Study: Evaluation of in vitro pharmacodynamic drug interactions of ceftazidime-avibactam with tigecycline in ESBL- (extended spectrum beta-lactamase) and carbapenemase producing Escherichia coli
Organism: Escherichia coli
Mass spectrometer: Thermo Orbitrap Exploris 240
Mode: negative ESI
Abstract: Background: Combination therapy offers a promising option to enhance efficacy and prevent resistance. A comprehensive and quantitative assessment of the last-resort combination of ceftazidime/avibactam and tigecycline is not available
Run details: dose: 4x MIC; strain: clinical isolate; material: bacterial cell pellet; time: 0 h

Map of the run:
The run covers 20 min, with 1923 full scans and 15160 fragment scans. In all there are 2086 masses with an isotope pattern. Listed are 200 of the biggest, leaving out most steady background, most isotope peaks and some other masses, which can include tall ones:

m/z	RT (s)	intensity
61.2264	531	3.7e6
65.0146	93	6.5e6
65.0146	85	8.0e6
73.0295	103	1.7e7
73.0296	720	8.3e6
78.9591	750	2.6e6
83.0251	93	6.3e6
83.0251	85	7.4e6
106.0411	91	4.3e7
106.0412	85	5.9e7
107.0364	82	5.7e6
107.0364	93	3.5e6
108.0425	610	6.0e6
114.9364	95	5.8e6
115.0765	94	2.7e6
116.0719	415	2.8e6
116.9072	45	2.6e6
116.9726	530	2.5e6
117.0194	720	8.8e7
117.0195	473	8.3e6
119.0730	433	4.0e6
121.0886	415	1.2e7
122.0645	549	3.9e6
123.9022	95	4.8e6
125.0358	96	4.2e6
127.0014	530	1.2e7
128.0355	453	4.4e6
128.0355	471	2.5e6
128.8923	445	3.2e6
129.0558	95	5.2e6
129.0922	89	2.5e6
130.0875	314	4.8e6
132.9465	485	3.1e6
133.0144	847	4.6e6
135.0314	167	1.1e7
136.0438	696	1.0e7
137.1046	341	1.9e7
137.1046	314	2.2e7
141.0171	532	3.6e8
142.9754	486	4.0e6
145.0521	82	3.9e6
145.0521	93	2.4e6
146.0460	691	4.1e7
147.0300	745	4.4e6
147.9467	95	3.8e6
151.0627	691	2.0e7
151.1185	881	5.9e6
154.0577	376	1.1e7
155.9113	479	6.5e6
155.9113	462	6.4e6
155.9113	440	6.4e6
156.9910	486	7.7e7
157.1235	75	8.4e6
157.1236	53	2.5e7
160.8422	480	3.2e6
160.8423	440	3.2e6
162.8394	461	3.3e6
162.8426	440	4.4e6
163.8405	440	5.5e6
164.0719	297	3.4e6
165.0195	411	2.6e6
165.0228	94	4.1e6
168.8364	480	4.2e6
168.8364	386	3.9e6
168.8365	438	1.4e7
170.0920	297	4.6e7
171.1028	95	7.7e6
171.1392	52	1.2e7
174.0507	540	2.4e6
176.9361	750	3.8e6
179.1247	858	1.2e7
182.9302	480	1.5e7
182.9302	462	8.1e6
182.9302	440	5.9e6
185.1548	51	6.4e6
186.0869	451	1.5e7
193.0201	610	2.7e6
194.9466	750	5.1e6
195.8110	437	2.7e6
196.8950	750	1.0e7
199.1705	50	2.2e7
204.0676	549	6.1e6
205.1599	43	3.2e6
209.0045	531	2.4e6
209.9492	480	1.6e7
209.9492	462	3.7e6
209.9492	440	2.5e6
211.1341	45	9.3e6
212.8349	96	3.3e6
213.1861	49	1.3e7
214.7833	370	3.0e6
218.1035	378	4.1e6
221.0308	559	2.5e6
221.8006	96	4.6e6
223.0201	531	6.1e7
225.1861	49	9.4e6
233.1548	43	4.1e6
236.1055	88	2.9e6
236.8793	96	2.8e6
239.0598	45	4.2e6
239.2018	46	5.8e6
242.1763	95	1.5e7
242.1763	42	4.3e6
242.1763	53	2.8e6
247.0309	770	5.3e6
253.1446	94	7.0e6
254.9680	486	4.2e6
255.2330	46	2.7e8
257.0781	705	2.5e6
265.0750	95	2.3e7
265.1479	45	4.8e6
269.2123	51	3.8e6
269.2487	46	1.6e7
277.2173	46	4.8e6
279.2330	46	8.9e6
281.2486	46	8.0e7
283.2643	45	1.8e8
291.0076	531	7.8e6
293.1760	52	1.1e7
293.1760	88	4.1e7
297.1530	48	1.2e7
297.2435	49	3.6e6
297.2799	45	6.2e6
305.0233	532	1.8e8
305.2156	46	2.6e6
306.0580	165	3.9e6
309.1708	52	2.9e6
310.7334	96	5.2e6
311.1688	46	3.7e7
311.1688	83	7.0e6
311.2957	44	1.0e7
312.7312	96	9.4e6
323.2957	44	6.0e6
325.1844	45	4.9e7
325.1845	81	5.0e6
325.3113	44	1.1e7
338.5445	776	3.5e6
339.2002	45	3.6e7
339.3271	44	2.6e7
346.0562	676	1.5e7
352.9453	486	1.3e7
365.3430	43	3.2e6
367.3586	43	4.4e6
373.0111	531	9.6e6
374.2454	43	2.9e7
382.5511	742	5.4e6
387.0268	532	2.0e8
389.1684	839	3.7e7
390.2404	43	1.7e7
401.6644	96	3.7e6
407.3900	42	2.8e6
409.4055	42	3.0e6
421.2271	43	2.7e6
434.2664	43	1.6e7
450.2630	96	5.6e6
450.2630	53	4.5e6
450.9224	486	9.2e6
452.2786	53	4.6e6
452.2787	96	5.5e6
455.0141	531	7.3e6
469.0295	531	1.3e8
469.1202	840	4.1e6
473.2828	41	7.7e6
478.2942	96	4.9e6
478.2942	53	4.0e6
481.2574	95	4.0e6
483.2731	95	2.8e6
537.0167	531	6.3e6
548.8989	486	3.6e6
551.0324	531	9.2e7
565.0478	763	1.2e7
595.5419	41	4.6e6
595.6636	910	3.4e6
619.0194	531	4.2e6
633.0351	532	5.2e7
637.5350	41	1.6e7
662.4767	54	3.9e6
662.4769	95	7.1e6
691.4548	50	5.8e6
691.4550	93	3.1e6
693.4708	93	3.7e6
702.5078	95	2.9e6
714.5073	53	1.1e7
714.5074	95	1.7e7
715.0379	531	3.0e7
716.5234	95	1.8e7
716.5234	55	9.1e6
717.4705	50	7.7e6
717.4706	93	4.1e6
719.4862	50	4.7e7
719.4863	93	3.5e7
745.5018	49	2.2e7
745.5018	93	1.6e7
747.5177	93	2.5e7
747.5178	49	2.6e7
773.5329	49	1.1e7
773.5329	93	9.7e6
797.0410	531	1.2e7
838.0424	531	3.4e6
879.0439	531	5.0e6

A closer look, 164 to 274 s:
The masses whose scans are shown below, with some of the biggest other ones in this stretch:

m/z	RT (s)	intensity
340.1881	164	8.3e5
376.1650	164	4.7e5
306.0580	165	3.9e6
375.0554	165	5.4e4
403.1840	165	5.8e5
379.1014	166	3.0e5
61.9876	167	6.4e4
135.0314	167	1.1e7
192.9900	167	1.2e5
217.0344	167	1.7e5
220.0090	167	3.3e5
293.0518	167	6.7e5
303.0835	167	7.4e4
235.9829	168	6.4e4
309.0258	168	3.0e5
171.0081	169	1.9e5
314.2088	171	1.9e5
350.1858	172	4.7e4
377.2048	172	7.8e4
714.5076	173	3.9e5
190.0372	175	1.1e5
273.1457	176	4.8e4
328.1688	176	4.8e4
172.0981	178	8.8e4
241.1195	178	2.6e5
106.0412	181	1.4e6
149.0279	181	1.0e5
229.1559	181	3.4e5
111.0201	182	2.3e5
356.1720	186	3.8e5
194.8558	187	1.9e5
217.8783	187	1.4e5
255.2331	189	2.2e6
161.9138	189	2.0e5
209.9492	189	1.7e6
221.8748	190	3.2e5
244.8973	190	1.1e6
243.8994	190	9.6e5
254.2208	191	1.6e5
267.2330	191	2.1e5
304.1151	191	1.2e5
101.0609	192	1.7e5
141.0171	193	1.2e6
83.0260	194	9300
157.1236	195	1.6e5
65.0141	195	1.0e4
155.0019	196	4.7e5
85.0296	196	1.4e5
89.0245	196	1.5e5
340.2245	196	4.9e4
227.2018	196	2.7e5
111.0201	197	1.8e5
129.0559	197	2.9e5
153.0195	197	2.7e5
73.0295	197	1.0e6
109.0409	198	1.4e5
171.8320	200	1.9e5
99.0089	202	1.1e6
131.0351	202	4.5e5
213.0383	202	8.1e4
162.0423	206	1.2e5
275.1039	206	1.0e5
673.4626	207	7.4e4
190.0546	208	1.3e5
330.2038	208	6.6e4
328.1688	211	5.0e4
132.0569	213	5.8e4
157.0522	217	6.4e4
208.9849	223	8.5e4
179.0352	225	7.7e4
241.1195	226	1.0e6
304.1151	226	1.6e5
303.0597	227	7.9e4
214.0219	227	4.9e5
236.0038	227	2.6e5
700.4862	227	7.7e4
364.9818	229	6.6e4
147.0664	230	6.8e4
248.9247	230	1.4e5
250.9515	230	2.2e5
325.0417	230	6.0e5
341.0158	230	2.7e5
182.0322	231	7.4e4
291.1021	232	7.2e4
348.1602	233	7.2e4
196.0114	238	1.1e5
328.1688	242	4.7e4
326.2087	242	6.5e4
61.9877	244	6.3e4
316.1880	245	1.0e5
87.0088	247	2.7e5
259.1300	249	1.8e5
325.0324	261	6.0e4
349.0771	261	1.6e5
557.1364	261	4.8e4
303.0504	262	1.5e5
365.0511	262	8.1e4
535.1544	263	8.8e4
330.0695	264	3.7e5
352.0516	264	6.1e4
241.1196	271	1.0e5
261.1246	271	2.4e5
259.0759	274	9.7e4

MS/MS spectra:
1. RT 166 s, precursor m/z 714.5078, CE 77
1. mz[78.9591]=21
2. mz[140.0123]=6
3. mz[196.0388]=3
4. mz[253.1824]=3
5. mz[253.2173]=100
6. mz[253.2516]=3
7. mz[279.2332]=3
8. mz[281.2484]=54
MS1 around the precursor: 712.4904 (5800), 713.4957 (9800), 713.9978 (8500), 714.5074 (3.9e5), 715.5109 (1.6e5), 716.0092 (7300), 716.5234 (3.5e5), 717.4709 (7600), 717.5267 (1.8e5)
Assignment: The fragments point to phosphatidylethanolamine: PE 16:1_18:1, C39H74NO8P, [M-H]-. Chain lengths come from the fragments; sn-positions and double-bond positions are open.
Peaks:
- 78.9591 O3P-
- 140.0123 C2H7NO4P-
- 253.2173 C16H29O2-
- 281.2484 C18H33O2-

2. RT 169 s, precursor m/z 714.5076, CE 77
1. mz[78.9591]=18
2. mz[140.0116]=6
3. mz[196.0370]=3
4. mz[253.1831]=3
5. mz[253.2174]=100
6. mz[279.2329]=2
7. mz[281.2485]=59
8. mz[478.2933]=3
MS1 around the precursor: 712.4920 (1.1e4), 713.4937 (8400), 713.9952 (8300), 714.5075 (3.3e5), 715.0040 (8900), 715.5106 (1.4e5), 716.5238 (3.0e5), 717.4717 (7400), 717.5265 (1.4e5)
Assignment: Lipid: PE 16:1_18:1 (C39H74NO8P, [M-H]-).
Peaks:
- 78.9591 O3P-
- 140.0116 C2H7NO4P-
- 253.2174 C16H29O2-
- 281.2485 C18H33O2-

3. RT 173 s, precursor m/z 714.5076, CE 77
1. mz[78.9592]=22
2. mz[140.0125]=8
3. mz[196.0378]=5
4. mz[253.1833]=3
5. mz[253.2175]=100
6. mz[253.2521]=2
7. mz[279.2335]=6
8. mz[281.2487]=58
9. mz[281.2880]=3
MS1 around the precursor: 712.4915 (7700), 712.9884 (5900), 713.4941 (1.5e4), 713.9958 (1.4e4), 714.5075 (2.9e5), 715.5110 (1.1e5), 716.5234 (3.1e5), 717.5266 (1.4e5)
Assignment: Fragments are those of a phosphatidylethanolamine. Mass fits PE 16:1_18:1, C39H74NO8P, as [M-H]-.
Peaks:
- 78.9592 O3P-
- 140.0125 C2H7NO4P-
- 196.0378 C5H11NO5P-
- 253.2175 C16H29O2-
- 279.2335 C18H31O2-
- 281.2487 C18H33O2-

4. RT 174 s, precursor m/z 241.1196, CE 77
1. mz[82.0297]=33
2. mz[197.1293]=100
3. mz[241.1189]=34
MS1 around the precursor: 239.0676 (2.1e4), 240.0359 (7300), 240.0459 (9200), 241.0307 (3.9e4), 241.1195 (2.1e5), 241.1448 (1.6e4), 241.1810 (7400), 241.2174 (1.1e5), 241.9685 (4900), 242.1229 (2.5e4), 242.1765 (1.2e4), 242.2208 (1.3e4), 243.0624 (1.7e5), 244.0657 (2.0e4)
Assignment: Ion C11H17N2O4-, likely [M-H]- of C11H18N2O4; structure open.
Peaks:
- 82.0297 C4H4NO- loss of C7H13NO3
- 197.1293 C10H17N2O2- loss of CO2
- 241.1189 C11H17N2O4- precursor
Ranked candidates for C11H18N2O4 [M-H]-:
- Pyroglutamylleucine, CC(C)CC(NC(=O)C1CCC(=O)N1)C(=O)O: 0.18
- PyroglutamylIsoleucine, CCC(C)C(NC(=O)C1CCC(=O)N1)C(=O)O: 0.04
- not listed: 0.78

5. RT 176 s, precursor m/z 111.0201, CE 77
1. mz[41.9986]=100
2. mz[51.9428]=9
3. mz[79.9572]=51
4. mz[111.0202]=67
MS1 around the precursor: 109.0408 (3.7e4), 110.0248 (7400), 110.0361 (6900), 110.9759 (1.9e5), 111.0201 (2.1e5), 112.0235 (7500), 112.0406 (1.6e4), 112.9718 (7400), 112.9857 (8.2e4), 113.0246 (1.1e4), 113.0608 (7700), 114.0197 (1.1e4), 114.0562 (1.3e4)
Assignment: Ion formula C4H3N2O2-; adduct and structure open.
Peaks:
- 41.9986 CNO- loss of C3H3NO
- 111.0202 C4H3N2O2- precursor

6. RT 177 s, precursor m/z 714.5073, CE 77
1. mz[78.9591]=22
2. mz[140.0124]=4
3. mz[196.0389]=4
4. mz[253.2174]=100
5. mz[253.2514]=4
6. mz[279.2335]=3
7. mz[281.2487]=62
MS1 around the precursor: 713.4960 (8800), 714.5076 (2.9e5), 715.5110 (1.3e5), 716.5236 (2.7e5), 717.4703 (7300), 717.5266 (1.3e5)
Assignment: The fragments point to phosphatidylethanolamine: PE 16:1_18:1, C39H74NO8P, [M-H]-.
Peaks:
- 78.9591 O3P-
- 140.0124 C2H7NO4P-
- 196.0389 C5H11NO5P-
- 253.2174 C16H29O2-
- 281.2487 C18H33O2-

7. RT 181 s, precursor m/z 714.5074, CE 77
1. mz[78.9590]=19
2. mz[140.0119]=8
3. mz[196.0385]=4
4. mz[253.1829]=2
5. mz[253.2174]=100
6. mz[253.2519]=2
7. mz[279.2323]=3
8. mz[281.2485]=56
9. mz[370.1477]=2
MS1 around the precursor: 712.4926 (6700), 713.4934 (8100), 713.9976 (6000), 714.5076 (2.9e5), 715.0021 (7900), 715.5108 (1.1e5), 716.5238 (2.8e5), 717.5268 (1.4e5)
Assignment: PE 16:1_18:1, C39H74NO8P, [M-H]-; phosphatidylethanolamine by its class-specific fragments. Double-bond positions are not determined.
Peaks:
- 78.9590 O3P-
- 140.0119 C2H7NO4P-
- 196.0385 C5H11NO5P-
- 253.2174 C16H29O2-
- 281.2485 C18H33O2-

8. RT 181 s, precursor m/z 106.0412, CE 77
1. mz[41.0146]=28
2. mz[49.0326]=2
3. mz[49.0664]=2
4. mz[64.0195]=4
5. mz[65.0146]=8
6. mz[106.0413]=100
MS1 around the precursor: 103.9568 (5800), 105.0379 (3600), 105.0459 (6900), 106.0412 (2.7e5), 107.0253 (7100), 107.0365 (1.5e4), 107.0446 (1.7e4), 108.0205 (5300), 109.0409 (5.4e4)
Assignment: Ion C5H4N3-, likely [M-H]- of C5H5N3; structure open.
Peaks:
- 64.0195 C4H2N- loss of CH2N2
- 65.0146 C3HN2- loss of C2H3N
- 106.0413 C5H4N3- precursor
Ranked candidates for C5H5N3 [M-H]-:
- 5-ethynyl-1H-imidazol-2-amine, C#Cc1cnc(N)[nH]1: 0.11
- CC(CC#N)=NC#N (in silico): 0.04
- not listed: 0.85

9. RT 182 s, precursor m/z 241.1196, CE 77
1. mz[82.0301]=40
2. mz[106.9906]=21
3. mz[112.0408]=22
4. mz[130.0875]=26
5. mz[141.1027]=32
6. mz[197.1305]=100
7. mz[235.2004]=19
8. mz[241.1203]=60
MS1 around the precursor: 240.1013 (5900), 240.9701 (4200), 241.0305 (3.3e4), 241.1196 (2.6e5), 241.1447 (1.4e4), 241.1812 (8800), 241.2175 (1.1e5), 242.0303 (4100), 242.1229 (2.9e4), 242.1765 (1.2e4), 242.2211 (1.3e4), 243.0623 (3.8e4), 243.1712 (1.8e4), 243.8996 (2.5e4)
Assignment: Ion C11H17N2O4-, likely [M-H]- of C11H18N2O4; structure open. Likely class: Carboxylic acids and derivatives.
Peaks:
- 82.0301 C4H4NO- loss of C7H13NO3
- 112.0408 C5H6NO2- loss of C6H11NO2
- 130.0875 C6H12NO2- loss of C5H5NO2
- 141.1027 C7H13N2O- loss of C4H4O3
- 197.1305 C10H17N2O2- loss of CO2
- 241.1203 C11H17N2O4- precursor
Ranked candidates for C11H18N2O4 [M-H]-:
- Pyroglutamylleucine, CC(C)CC(NC(=O)C1CCC(=O)N1)C(=O)O: 0.41
- PyroglutamylIsoleucine, CCC(C)C(NC(=O)C1CCC(=O)N1)C(=O)O: 0.28
- 2-[(5-oxopyrrolidine-2-carbonyl)amino]hexanoic acid, CCCCC(NC(=O)C1CCC(=O)N1)C(=O)O: 0.05
- not listed: 0.26

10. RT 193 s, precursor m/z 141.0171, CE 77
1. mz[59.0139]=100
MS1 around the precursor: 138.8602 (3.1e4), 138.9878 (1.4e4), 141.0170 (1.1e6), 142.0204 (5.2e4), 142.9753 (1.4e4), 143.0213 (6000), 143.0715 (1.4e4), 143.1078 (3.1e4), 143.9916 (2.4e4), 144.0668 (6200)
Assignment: Ion formula probably C4H6NaO4-. Another ion of the same compound would help confirm this.
Peaks:
- 59.0139 C2H3O2- loss of C2H3NaO2

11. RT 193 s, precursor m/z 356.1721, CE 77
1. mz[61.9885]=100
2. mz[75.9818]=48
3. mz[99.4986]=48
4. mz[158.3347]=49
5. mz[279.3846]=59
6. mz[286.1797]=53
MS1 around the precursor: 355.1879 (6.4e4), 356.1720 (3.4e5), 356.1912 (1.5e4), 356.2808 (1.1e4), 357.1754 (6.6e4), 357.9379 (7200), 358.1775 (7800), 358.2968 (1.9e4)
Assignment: Ion formula probably C17H26NO7-. A better scan would help confirm this. Some main peaks are unassigned, so the spectrum may be mixed.

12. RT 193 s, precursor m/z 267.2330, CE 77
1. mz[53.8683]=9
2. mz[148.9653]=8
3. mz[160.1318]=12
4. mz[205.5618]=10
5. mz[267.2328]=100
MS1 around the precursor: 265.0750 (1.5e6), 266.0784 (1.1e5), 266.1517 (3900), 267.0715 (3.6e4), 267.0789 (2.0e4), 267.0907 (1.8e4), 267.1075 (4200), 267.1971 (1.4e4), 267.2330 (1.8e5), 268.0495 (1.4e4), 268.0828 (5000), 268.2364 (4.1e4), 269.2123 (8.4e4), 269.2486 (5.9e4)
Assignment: Ion formula probably C17H31O2-. A better scan would help confirm this.

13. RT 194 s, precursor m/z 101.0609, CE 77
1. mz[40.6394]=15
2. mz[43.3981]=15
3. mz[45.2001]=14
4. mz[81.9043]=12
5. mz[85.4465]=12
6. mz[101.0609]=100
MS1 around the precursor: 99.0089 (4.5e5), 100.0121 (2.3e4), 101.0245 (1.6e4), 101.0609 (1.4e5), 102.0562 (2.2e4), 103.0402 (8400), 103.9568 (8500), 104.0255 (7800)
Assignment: Ion formula probably C5H9O2-. A better scan would help confirm this.

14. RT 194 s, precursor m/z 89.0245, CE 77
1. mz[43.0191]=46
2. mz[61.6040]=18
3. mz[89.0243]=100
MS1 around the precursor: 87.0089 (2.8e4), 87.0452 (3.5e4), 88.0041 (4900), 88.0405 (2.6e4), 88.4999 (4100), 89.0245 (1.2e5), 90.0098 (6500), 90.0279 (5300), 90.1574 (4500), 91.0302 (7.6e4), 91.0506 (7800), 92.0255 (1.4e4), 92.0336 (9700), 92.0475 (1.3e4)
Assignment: Ion formula C3H5O3-; adduct and structure open. A better scan would help confirm this.
Peaks:
- 43.0191 C2H3O- loss of CH2O2
- 89.0243 C3H5O3- precursor

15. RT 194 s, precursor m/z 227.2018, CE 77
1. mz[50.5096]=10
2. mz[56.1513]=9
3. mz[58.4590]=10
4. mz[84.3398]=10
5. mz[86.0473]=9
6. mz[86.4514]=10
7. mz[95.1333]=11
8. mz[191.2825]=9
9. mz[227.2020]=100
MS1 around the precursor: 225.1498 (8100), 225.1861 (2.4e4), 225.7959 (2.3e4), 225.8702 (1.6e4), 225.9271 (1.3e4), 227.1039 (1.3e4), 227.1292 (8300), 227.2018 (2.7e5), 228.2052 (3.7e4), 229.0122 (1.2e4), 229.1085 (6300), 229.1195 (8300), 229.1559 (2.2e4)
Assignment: Ion formula probably C14H27O2-. A better scan would help confirm this.

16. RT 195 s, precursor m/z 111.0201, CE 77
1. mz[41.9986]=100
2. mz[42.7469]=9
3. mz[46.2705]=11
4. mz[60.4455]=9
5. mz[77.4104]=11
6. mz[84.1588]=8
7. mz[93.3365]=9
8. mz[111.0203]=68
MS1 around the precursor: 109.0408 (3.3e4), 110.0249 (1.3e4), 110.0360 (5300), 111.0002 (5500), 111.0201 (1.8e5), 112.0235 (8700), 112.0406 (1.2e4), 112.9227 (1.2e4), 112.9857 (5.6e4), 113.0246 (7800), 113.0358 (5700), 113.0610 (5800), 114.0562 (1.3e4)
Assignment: Ion formula C4H3N2O2-; adduct and structure open. A better scan would help confirm this.
Peaks:
- 41.9986 CNO- loss of C3H3NO
- 111.0203 C4H3N2O2- precursor

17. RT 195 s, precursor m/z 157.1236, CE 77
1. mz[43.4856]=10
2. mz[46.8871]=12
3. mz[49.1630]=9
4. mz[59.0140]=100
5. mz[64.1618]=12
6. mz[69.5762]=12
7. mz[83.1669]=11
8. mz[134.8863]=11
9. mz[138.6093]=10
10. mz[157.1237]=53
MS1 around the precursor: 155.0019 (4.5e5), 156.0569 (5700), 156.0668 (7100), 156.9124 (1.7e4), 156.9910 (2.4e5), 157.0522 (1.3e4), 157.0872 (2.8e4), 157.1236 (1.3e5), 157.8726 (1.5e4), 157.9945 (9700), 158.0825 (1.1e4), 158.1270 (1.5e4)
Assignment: Ion C9H17O2-, likely [M-H]- of C9H18O2; structure open. A better scan would help confirm this. The spectrum may be mixed.
Peaks:
- 59.0140 C2H3O2- loss of C7H14
- 157.1237 C9H17O2- precursor
Ranked candidates for C9H18O2 [M-H]-:
- Heptyl acetate, CCCCCCCOC(C)=O: 0.26
- not listed: 0.74

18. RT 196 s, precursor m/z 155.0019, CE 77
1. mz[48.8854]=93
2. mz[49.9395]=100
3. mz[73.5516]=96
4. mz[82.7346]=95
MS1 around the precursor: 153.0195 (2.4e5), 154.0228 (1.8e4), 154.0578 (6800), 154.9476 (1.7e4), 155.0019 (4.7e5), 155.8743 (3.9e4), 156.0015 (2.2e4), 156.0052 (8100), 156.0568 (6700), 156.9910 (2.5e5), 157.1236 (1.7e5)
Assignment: Ion formula probably C3H7O5S-. A better scan would help confirm this. Some main peaks are unassigned, so the spectrum may be mixed.

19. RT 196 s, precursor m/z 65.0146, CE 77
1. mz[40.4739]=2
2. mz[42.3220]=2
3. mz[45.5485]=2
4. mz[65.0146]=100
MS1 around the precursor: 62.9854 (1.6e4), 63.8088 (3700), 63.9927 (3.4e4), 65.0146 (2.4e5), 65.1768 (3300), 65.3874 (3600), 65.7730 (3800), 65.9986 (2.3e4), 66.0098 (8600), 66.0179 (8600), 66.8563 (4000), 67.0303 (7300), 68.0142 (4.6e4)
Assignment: Ion formula probably C3HN2-. A better scan would help confirm this.

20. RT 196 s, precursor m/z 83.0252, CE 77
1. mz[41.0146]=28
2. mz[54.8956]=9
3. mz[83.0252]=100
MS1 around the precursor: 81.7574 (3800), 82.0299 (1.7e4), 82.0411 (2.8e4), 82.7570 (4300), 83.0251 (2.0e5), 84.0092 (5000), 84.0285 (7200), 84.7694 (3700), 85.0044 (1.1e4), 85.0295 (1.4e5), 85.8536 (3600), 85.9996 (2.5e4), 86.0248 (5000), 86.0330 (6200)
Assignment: Ion formula C3H3N2O-; adduct and structure open. A better scan would help confirm this.

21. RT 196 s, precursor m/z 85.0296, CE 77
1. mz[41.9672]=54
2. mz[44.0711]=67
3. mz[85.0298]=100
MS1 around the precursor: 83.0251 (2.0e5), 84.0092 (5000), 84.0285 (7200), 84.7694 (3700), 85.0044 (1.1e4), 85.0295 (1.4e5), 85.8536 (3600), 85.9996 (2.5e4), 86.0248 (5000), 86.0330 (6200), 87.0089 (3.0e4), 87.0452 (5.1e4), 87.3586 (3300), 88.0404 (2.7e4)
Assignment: Ion formula probably C4H5O2-. A better scan would help confirm this.

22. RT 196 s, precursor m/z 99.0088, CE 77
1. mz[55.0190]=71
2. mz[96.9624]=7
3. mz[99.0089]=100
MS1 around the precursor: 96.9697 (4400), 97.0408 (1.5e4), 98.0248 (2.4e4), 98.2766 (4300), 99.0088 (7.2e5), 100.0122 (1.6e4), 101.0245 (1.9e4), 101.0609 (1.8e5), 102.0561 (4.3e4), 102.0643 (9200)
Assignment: Ion C4H3O3-, likely [M-H]- of C4H4O3; structure open.
Peaks:
- 55.0190 C3H3O- loss of CO2
- 99.0089 C4H3O3- precursor
Ranked candidates for C4H4O3 [M-H]-:
- Succinic anhydride, O=C1CCC(=O)O1: 0.08
- 4-oxooxetane-2-carbaldehyde, O=CC1CC(=O)O1: 0.08
- O=C(O)C1=CC1O (in silico): 0.03
- O=C(O)C1C2OC21 (in silico): 0.03
- not listed: 0.78

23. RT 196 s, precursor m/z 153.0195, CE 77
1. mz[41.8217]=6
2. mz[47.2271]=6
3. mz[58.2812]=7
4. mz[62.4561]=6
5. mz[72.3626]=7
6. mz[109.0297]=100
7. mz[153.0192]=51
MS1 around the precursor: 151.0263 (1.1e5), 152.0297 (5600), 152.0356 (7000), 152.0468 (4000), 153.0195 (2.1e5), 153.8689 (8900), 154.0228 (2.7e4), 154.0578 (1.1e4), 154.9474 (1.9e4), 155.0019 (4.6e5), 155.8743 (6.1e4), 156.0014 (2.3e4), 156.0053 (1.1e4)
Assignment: Ion C7H5O4-, likely [M-H]- of C7H6O4; structure open. A better scan would help confirm this.
Peaks:
- 109.0297 C6H5O2- loss of CO2
- 153.0192 C7H5O4- precursor
Ranked candidates for C7H6O4 [M-H]-:
- 2,5-dihydroxybenzoic acid, O=C(O)c1cc(O)ccc1O: 0.40
- 2,4-Dihydroxybenzoic acid, O=C(O)c1ccc(O)cc1O: 0.06
- not listed: 0.54

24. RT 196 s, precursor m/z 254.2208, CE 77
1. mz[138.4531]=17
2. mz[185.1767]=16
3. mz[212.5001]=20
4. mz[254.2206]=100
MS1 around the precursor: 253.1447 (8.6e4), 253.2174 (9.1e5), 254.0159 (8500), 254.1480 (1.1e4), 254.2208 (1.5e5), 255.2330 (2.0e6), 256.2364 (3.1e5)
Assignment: Ion formula C16H29O2-; adduct and structure open. The selected precursor is its M+1 isotope peak.

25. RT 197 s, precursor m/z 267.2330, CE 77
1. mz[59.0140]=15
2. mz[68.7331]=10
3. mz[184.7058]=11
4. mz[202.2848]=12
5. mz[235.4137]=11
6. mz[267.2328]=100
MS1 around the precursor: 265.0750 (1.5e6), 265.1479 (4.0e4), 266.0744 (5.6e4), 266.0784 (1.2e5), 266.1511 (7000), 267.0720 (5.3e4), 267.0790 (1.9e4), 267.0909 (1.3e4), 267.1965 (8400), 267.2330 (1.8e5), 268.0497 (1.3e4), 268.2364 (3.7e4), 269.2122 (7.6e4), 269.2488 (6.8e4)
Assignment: Ion formula probably C17H31O2-. A better scan would help confirm this.

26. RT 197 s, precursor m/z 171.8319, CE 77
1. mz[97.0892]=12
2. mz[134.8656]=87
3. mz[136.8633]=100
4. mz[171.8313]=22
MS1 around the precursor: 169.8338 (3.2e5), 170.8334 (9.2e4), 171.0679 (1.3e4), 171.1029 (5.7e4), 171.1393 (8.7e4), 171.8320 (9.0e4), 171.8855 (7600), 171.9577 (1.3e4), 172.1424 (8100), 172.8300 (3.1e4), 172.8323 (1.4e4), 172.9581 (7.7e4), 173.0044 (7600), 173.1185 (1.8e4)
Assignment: Likely inorganic or metal-containing ion. A better scan would help confirm this.

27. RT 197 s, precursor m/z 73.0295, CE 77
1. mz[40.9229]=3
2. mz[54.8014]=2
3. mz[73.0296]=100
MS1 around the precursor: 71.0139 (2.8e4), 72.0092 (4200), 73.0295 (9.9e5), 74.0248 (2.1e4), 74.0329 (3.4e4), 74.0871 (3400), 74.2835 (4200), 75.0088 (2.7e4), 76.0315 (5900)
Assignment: Ion formula probably C3H5O2-. A better scan would help confirm this.

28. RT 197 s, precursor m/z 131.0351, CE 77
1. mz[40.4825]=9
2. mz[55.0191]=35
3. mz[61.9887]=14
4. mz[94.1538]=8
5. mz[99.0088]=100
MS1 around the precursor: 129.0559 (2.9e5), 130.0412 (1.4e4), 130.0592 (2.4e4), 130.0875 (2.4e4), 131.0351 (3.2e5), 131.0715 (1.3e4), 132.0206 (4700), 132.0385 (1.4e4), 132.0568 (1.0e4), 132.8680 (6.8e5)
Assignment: Ion formula C5H7O4-; adduct and structure open.
Peaks:
- 55.0191 C3H3O- loss of C2H4O3
- 99.0088 C4H3O3- loss of CH4O

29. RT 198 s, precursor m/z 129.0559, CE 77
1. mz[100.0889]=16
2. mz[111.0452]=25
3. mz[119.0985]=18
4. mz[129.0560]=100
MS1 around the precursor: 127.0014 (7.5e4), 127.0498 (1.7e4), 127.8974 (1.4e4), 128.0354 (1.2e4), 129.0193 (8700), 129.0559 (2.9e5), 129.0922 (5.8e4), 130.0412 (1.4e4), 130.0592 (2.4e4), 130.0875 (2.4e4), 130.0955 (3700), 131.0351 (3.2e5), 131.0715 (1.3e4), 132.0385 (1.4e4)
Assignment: Ion formula C6H9O3-; adduct and structure open.

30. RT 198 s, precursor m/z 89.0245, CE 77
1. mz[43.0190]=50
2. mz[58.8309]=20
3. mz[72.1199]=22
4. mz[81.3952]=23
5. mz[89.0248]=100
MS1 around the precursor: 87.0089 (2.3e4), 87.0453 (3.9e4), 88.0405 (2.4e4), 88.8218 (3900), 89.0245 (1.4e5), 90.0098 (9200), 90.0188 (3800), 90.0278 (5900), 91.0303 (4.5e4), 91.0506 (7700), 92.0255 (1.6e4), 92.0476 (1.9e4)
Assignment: Ion formula C3H5O3-; adduct and structure open. A better scan would help confirm this.

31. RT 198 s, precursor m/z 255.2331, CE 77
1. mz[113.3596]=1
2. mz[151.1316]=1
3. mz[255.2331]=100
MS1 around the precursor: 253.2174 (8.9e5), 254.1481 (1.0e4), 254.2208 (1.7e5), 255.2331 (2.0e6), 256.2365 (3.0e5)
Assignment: Ion formula C16H31O2-; adduct and structure open. A better scan would help confirm this.

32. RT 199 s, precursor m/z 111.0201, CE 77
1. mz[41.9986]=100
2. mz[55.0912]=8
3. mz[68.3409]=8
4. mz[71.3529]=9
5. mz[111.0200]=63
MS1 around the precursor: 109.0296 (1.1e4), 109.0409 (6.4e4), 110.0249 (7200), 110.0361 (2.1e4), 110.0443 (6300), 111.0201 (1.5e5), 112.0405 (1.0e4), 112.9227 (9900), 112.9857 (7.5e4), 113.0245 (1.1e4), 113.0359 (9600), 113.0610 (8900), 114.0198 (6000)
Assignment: Ion formula C4H3N2O2-; adduct and structure open. A better scan would help confirm this.
Peaks:
- 41.9986 CNO- loss of C3H3NO
- 111.0200 C4H3N2O2- precursor

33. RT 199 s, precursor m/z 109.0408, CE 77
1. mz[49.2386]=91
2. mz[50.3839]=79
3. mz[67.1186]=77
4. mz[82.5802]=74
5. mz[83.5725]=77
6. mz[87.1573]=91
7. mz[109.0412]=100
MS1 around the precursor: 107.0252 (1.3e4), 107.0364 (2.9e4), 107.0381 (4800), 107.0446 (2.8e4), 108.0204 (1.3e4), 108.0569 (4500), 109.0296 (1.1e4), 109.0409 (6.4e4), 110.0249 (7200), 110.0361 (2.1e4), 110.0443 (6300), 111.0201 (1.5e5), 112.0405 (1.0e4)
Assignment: Ion formula C5H5N2O-; adduct and structure open. A better scan would help confirm this. Some main peaks are unassigned, so the spectrum may be mixed.

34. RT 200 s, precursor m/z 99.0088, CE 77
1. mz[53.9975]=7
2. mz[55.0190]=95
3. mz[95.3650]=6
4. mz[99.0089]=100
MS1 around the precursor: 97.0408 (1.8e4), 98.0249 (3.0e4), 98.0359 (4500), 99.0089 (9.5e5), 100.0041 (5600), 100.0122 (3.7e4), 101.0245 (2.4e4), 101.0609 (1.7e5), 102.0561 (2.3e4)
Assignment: Ion C4H3O3-, likely [M-H]- of C4H4O3; structure open. A better scan would help confirm this.
Peaks:
- 55.0190 C3H3O- loss of CO2
- 99.0089 C4H3O3- precursor
Ranked candidates for C4H4O3 [M-H]-:
- Succinic anhydride, O=C1CCC(=O)O1: 0.31
- 4-oxooxetane-2-carbaldehyde, O=CC1CC(=O)O1: 0.06
- not listed: 0.63

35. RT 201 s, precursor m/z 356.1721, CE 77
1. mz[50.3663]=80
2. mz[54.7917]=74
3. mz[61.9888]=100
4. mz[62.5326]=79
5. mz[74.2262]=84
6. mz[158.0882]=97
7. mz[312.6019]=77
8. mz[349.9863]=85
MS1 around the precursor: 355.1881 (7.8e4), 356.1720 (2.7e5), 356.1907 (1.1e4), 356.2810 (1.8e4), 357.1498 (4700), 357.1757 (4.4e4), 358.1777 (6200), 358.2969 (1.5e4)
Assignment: Ion formula probably C17H26NO7-. A better scan would help confirm this. Some main peaks are unassigned, so the spectrum may be mixed.

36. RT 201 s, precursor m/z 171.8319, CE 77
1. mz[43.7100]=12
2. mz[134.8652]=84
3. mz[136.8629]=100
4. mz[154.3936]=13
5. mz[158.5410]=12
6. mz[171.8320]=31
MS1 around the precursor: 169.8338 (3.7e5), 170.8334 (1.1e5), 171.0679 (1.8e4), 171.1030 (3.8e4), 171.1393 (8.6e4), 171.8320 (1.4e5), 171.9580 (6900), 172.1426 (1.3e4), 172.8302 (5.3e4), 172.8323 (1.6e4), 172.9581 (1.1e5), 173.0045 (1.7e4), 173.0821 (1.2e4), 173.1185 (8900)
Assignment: Likely inorganic or metal-containing ion. A better scan would help confirm this.

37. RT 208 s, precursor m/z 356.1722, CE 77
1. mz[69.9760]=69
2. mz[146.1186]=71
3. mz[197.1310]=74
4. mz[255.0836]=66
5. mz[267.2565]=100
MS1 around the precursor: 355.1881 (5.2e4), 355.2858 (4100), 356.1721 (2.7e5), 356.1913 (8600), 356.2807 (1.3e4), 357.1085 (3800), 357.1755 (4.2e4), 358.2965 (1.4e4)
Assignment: Ion formula probably C17H26NO7-. A better scan would help confirm this. Some main peaks are unassigned, so the spectrum may be mixed.

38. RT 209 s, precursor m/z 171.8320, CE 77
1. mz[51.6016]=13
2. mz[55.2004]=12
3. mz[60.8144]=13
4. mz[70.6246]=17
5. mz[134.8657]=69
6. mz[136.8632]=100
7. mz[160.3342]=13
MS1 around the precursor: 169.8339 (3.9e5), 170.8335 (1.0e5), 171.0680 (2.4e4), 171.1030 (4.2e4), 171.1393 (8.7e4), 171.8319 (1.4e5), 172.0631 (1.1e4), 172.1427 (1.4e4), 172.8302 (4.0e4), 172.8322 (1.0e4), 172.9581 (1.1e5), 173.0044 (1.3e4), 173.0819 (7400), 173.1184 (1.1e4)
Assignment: Likely inorganic or metal-containing ion. A better scan would help confirm this.

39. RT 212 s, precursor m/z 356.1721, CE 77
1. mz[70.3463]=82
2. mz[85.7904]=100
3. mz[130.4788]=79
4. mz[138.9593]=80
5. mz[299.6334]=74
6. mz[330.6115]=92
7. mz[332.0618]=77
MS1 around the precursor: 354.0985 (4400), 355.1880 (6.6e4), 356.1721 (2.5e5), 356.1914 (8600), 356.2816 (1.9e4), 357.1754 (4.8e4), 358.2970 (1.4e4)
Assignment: Ion formula probably C17H26NO7-. A better scan would help confirm this. Some main peaks are unassigned, so the spectrum may be mixed.

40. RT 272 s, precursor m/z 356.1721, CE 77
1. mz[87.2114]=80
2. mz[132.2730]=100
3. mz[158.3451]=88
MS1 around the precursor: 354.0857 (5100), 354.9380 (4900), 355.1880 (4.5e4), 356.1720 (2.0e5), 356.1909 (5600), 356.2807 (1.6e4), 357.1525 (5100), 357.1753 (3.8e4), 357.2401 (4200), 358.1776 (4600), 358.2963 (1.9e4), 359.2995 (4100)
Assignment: Ion formula probably C17H26NO7-. A better scan would help confirm this. Some main peaks are unassigned, so the spectrum may be mixed.

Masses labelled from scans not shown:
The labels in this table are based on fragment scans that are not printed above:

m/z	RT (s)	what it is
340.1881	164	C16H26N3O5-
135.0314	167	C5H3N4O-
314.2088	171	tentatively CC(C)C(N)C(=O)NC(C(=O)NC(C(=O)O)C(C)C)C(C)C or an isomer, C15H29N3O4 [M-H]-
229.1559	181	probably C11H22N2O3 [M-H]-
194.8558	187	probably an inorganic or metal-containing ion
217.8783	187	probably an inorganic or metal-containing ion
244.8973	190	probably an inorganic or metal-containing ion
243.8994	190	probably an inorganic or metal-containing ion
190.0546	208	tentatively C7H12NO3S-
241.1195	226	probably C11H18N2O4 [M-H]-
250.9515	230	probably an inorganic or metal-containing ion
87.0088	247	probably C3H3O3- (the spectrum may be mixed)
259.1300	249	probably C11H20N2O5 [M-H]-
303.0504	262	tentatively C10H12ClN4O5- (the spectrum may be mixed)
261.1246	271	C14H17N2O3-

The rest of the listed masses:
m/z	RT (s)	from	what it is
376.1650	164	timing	probably [M+Cl]- of the molecule that gives 340.1881 (C16H27N3O5)
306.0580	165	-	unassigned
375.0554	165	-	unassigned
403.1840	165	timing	probably [M+NO3]- of the molecule that gives 340.1881 (C16H27N3O5)
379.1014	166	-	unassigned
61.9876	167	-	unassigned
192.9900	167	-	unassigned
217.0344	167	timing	probably [M-H+CH3COONa]- of the molecule that gives 135.0314 (C5H4N4O)
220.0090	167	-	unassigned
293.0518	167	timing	probably [2M+Na-2H]- of the molecule that gives 135.0314 (C5H4N4O)
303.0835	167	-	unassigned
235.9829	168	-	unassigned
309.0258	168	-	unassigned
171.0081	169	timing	probably [M+Cl]- of the molecule that gives 135.0314 (C5H4N4O)
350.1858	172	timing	probably [M+Cl]- of the molecule that gives 314.2088 (tentatively CC(C)C(N)C(=O)NC(C(=O)NC(C(=O)O)C(C)C)C(C)C or an isomer)
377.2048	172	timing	probably [M+NO3]- of the molecule that gives 314.2088 (tentatively CC(C)C(N)C(=O)NC(C(=O)NC(C(=O)O)C(C)C)C(C)C or an isomer)
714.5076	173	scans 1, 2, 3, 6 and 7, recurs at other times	PE 16:1_18:1, C39H74NO8P [M-H]- (perhaps background, or a peak's tail)
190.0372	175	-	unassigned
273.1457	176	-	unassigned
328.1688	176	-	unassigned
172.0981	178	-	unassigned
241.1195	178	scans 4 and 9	probably C11H18N2O4 [M-H]-
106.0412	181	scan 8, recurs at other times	probably C5H5N3 [M-H]- (perhaps background, or a peak's tail)
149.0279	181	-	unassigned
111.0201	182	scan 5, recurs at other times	C4H3N2O2- (perhaps background, or a peak's tail)
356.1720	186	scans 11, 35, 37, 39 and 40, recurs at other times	tentatively C17H26NO7- (the spectrum may be mixed) (perhaps background, or a peak's tail)
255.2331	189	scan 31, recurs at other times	probably C16H31O2- (perhaps background, or a peak's tail)
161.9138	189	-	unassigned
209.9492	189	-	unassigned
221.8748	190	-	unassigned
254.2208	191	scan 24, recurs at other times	perhaps an isotope peak of C16H29O2- (perhaps background, or a peak's tail)
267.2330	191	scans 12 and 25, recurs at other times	tentatively C17H31O2- (perhaps background, or a peak's tail)
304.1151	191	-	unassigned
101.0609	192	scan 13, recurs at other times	tentatively C5H9O2- (perhaps background, or a peak's tail)
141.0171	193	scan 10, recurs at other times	tentatively C4H6NaO4- (perhaps background, or a peak's tail)
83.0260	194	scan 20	probably C3H3N2O-
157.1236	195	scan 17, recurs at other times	probably C9H18O2 [M-H]- (the spectrum may be mixed) (perhaps background, or a peak's tail)
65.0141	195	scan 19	tentatively C3HN2-
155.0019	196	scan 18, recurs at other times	tentatively C3H7O5S- (the spectrum may be mixed) (perhaps background, or a peak's tail)
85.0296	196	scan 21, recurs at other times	tentatively C4H5O2- (perhaps background, or a peak's tail)
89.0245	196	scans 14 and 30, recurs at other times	probably C3H5O3- (perhaps background, or a peak's tail)
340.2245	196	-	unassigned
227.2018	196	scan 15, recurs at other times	tentatively C14H27O2- (perhaps background, or a peak's tail)
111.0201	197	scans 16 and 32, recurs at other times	probably C4H3N2O2- (perhaps background, or a peak's tail)
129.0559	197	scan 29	probably C6H9O3-
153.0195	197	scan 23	probably C7H6O4 [M-H]-
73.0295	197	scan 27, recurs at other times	tentatively C3H5O2- (perhaps background, or a peak's tail)
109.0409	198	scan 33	probably C5H5N2O- (the spectrum may be mixed)
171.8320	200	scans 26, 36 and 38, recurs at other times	probably an inorganic or metal-containing ion (perhaps background, or a peak's tail)
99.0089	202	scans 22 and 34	probably C4H4O3 [M-H]-
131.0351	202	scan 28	C5H7O4-
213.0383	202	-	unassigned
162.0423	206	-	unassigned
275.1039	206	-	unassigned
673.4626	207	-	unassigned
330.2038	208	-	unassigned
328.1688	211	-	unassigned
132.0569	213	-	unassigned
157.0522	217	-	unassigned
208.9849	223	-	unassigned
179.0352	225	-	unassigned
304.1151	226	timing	probably [M+NO3]- of the molecule that gives 241.1195 (C11H18N2O4)
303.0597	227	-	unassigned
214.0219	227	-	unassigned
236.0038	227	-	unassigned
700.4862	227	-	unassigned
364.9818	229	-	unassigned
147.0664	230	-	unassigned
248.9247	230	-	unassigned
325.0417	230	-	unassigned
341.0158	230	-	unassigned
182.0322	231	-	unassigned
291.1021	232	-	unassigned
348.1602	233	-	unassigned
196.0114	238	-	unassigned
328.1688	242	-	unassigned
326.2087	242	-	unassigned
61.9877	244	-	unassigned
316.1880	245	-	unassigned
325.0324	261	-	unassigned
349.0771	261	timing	probably [M-H+CH3COONa]- of the molecule that gives 303.0504 (tentatively C10H12N4O5)
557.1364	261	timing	probably [2M+Na-2H]- of the molecule that gives 303.0504 (tentatively C10H12N4O5)
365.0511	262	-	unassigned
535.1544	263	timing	probably [2M-H]- of the molecule that gives 303.0504 (tentatively C10H12N4O5)
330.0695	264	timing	probably [M+NO3]- of the molecule that gives 303.0504 (tentatively C10H12N4O5)
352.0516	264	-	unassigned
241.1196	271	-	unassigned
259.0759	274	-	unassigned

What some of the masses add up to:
- At 164 s, 3 masses probably come from one molecule, C16H27N3O5: 340.1881 [M-H]-, 376.1650 [M+Cl]- and 403.1840 [M+NO3]-.
- At 167 s, 4 masses probably come from one molecule, C5H4N4O: 135.0314 [M-H]-, 171.0081 [M+Cl]-, 217.0344 [M-H+CH3COONa]- and 293.0518 [2M+Na-2H]-.
- At 171 s, 3 masses probably come from one molecule, tentatively CC(C)C(N)C(=O)NC(C(=O)NC(C(=O)O)C(C)C)C(C)C or an isomer (C15H29N3O4): 314.2088 [M-H]-, 350.1858 [M+Cl]- and 377.2048 [M+NO3]-.
- At 226 s, 2 masses probably come from one molecule, C11H18N2O4: 241.1195 [M-H]- and 304.1151 [M+NO3]-.
- At 262 s, 5 masses probably come from one molecule, C10H12N4O5: 303.0504 [M+Cl]-, 330.0695 [M+NO3]-, 349.0771 [M-H+CH3COONa]-, 535.1544 [2M-H]- and 557.1364 [2M+Na-2H]-.